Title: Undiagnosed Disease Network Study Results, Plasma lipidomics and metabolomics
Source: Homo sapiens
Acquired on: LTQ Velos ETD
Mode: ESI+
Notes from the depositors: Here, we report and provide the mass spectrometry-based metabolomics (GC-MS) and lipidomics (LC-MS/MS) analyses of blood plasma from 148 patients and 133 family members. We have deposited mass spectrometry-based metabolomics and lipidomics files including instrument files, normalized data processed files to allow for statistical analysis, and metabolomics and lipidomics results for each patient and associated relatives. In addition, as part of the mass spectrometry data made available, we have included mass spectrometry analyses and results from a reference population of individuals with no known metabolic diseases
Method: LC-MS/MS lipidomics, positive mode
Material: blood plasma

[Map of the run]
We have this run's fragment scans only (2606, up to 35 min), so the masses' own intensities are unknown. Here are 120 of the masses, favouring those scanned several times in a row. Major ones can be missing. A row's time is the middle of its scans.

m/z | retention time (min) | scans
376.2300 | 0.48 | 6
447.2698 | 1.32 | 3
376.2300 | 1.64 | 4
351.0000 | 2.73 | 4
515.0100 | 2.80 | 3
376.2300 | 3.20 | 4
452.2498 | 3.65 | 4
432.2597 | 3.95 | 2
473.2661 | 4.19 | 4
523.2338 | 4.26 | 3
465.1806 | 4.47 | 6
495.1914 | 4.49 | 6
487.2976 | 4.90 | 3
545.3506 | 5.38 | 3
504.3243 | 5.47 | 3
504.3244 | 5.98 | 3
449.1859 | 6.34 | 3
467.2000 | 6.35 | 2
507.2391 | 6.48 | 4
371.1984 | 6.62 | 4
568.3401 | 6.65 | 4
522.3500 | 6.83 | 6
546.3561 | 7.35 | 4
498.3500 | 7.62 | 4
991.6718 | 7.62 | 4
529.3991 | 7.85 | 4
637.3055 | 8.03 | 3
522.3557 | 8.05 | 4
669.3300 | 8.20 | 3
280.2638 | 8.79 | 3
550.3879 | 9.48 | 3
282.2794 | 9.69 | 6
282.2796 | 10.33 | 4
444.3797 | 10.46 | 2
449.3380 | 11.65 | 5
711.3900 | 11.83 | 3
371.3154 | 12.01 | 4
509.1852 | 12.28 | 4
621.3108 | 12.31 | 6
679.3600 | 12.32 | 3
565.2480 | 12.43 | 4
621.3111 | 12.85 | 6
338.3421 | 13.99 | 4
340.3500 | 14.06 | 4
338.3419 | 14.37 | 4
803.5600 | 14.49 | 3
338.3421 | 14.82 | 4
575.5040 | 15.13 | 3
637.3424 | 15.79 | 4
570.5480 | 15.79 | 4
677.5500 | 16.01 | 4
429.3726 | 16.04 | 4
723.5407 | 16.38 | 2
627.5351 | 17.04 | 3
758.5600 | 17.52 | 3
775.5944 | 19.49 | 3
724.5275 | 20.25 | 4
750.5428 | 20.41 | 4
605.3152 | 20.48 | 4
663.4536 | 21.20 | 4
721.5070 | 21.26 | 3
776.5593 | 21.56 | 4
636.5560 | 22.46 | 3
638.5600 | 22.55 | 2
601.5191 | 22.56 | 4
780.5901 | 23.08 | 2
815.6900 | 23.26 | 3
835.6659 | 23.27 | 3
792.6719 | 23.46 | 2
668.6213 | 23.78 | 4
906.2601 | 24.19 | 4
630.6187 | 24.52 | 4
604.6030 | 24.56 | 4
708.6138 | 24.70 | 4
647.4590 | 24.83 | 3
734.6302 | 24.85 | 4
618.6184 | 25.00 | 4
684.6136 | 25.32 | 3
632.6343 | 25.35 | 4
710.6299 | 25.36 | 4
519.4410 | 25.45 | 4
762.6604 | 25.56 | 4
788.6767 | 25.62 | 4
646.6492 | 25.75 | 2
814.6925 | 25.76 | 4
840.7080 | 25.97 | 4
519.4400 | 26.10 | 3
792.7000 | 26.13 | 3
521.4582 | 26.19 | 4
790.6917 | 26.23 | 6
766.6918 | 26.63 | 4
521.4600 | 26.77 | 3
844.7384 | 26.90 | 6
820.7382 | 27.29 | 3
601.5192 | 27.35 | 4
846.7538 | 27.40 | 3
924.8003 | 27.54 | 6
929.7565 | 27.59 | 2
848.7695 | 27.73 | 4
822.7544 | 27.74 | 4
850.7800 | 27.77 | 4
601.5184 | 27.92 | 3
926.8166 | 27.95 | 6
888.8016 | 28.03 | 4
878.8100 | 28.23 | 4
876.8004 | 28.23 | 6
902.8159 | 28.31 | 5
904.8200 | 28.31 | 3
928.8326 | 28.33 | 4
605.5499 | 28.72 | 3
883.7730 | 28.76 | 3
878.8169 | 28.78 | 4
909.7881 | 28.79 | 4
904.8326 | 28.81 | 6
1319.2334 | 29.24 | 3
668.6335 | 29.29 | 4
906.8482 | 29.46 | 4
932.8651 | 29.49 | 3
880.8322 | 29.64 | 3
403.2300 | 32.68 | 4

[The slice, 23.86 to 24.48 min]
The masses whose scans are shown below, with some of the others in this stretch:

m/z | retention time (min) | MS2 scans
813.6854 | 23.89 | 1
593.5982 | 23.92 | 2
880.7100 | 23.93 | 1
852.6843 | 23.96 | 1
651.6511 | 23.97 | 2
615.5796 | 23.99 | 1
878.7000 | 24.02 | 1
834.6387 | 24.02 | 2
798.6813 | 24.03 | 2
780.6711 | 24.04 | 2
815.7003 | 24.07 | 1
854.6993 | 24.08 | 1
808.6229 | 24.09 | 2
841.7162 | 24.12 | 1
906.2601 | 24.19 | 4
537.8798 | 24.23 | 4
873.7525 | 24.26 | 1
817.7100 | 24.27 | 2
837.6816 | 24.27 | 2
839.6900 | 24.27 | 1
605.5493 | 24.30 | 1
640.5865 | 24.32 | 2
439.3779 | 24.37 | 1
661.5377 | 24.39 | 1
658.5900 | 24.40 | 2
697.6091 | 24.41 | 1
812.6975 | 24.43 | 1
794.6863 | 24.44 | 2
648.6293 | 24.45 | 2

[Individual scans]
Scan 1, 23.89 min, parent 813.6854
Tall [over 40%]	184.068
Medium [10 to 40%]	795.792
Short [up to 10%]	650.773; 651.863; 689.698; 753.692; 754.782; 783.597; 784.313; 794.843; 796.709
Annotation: Best ion formula, uncertain: C47H94N2O6P+.

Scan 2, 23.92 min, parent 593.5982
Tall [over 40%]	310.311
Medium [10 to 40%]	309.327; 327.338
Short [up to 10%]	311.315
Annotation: Likely CCCCCCCCCCCCCCCCCC(=O)NCCNC(=O)CCCCCCCCCCCCCCCCC or a close isomer (C38H76N2O2, [M+H]+). Likely class: Fatty Acyls.
Peak formulas, by exact mass: 327.338: C20H43N2O+; 310.311: C20H40NO+; 309.327: C20H41N2+

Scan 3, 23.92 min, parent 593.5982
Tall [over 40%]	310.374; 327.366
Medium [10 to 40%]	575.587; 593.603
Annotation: Best ion formula, uncertain: C38H77N2O2+. Much of the strong signal is not assigned to this ion.

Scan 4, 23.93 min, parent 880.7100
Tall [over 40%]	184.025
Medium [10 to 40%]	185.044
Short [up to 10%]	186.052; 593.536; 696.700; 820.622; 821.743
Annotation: Best ion formula, uncertain: C52H99NO7P+. This scan alone may not settle the call.

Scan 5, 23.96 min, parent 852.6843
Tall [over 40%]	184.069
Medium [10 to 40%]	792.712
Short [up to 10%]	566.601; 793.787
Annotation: Best ion formula, uncertain: C50H95NO7P+.

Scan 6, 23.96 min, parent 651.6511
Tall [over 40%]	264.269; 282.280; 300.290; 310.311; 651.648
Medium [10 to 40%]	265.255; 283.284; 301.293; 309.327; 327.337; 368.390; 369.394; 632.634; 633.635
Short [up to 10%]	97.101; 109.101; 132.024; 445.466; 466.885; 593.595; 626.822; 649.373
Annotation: Likely inorganic or metal-containing ion. This scan alone may not settle the call.

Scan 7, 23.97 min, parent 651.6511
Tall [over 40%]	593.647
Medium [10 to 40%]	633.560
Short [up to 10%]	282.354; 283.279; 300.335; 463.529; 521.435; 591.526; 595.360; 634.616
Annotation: Likely inorganic or metal-containing ion. This scan alone may not settle the call.

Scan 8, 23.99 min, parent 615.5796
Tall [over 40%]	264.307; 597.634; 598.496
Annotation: Comes out with scan 2, and together they fit one molecule, C38H76N2O2, as [M+H]+ there and [M+Na]+ here. The ion is then C38H76N2NaO2+.

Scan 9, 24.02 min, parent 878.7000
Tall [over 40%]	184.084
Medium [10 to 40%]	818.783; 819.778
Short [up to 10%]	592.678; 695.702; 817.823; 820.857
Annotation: Best ion formula, uncertain: C52H97NO7P+. This scan alone may not settle the call.

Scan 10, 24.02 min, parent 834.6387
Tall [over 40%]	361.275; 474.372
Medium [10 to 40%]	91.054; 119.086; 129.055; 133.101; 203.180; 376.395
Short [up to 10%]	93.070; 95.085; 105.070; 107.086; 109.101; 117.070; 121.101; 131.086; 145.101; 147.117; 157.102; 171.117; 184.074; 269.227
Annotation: Composition C49H89NO7P+; not identified further. Likely class: Glycerophospholipids.
Peak formulas, by exact mass: 474.372: C26H53NO4P+; 376.395: C26H50N+; 361.275: C23H37O3+; 269.227: C20H29+; 203.180: C15H23+; 184.074: C5H15NO4P+; 171.117: C13H15+; 157.102: C12H13+; 147.117: C11H15+; 145.101: C11H13+; 133.101: C10H13+; 131.086: C10H11+; 129.055: C6H9O3+; 121.101: C9H13+; 119.086: C9H11+; 117.070: C9H9+; 109.101: C8H13+; 107.086: C8H11+; 105.070: C8H9+; 95.085: C7H11+; 93.070: C7H9+; 91.054: C7H7+

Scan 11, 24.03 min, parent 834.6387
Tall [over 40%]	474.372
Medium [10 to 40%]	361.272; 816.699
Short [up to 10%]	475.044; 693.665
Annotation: Composition C49H89NO7P+; not identified further. Likely class: Glycerophospholipids. This scan alone may not settle the call.
Peak formulas, by exact mass: 474.372: C26H53NO4P+; 361.272: C23H37O3+

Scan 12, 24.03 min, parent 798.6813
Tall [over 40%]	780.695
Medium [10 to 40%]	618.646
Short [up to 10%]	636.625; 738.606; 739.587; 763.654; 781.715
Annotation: Best ion formula, uncertain: C47H92NO8+. This scan alone may not settle the call.

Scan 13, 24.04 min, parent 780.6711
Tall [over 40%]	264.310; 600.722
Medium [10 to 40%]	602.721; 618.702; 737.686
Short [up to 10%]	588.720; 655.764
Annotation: Best ion formula, uncertain: C47H90NO7+. This scan alone may not settle the call. Much of the strong signal is not assigned to this ion.

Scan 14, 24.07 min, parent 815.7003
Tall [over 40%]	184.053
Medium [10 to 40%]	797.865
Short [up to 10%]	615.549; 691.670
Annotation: Tentatively the lipid SM 42:1;O2 (C47H95N2O6P, [M+H]+).

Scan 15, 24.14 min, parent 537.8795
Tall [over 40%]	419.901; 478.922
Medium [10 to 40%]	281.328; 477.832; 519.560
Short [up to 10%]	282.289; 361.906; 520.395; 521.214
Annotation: Likely inorganic or metal-containing ion.

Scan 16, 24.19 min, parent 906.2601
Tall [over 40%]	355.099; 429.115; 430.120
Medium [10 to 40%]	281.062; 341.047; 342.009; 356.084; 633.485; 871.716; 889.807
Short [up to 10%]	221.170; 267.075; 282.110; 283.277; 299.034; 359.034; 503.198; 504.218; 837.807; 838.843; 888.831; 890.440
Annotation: Likely siloxane background ion. This scan alone may not settle the call.

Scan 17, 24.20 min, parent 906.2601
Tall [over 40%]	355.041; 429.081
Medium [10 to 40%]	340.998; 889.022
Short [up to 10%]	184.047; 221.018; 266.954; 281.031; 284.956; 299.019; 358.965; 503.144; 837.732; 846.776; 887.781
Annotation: Likely siloxane background ion. This scan alone may not settle the call.

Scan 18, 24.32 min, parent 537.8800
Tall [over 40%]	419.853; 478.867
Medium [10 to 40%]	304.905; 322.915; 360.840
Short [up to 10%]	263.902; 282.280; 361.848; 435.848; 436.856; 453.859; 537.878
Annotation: Likely inorganic or metal-containing ion.

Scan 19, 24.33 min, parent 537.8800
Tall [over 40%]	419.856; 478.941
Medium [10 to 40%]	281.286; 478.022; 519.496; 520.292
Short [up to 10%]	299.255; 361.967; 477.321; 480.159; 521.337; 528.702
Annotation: Likely inorganic or metal-containing ion. This scan alone may not settle the call.

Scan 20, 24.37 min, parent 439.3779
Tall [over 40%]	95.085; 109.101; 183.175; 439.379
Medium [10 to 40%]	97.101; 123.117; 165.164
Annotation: Best ion formula, uncertain: C27H51O4+.
Peak formulas, by exact mass: 439.379: precursor; 183.175: C12H23O+; 165.164: C12H21+; 123.117: C9H15+; 109.101: C8H13+; 97.101: C7H13+; 95.085: C7H11+

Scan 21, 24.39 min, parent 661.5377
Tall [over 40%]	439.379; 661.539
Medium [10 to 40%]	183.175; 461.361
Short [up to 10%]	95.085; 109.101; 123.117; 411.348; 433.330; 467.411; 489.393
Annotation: Best ion formula, uncertain: C39H74NaO6+.
Peak formulas, by exact mass: 661.539: precursor; 461.361: C27H50NaO4+; 439.379: C27H51O4+; 411.348: C25H47O4+; 183.175: C12H23O+; 109.101: C8H13+; 95.085: C7H11+

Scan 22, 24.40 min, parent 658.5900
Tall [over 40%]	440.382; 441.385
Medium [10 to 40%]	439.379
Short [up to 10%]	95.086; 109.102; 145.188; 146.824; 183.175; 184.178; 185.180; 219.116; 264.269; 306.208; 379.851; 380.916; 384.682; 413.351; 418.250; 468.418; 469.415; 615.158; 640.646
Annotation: Best ion formula, uncertain: C39H78NO6+. The selected precursor is its M+2 isotope peak.

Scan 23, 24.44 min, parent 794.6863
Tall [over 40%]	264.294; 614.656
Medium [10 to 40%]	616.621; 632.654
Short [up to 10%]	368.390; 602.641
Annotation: Best ion formula, uncertain: C48H92NO7+. This scan alone may not settle the call.

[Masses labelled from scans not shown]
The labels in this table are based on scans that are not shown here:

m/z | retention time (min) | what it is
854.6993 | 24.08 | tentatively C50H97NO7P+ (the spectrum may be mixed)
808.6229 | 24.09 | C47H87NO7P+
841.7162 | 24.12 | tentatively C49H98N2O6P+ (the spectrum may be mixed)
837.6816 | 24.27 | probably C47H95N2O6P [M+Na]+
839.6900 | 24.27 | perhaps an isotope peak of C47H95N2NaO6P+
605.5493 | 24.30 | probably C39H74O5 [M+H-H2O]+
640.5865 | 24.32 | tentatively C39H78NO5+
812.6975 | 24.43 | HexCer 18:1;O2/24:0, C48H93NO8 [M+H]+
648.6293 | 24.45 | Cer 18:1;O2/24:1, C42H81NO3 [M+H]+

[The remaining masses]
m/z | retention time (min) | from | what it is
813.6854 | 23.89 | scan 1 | tentatively C47H94N2O6P+
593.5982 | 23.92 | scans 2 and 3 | likely CCCCCCCCCCCCCCCCCC(=O)NCCNC(=O)CCCCCCCCCCCCCCCCC or an isomer, C38H76N2O2 [M+H]+, usually a lab contaminant
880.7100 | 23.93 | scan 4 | tentatively C52H99NO7P+
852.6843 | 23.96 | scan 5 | tentatively C50H95NO7P+
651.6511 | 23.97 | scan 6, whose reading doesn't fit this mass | unlabelled
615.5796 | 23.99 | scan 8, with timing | probably [M+Na]+ of the molecule that gives 593.5982 (C38H76N2O2), usually a lab contaminant
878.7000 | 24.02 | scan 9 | tentatively C52H97NO7P+
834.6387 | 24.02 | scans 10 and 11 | C49H89NO7P+
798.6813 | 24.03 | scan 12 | tentatively C47H92NO8+
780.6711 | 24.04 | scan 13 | tentatively C47H90NO7+ (the spectrum may be mixed)
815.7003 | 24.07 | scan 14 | tentatively SM 42:1;O2, C47H95N2O6P [M+H]+
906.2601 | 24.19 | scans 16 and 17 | probably a siloxane background ion
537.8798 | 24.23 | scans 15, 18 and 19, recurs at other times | probably an inorganic or metal-containing ion (perhaps background, or a peak's tail)
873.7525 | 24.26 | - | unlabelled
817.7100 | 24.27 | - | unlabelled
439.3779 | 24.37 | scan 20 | tentatively C27H51O4+
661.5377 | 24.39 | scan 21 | tentatively C39H74NaO6+
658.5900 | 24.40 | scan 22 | perhaps an isotope peak of C39H78NO6+
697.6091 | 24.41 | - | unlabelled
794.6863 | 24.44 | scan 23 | tentatively C48H92NO7+

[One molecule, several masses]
- At 23.92 min, 2 masses probably come from one molecule, likely CCCCCCCCCCCCCCCCCC(=O)NCCNC(=O)CCCCCCCCCCCCCCCCC or an isomer (C38H76N2O2), usually a lab contaminant: 593.5982 [M+H]+ and 615.5796 [M+Na]+.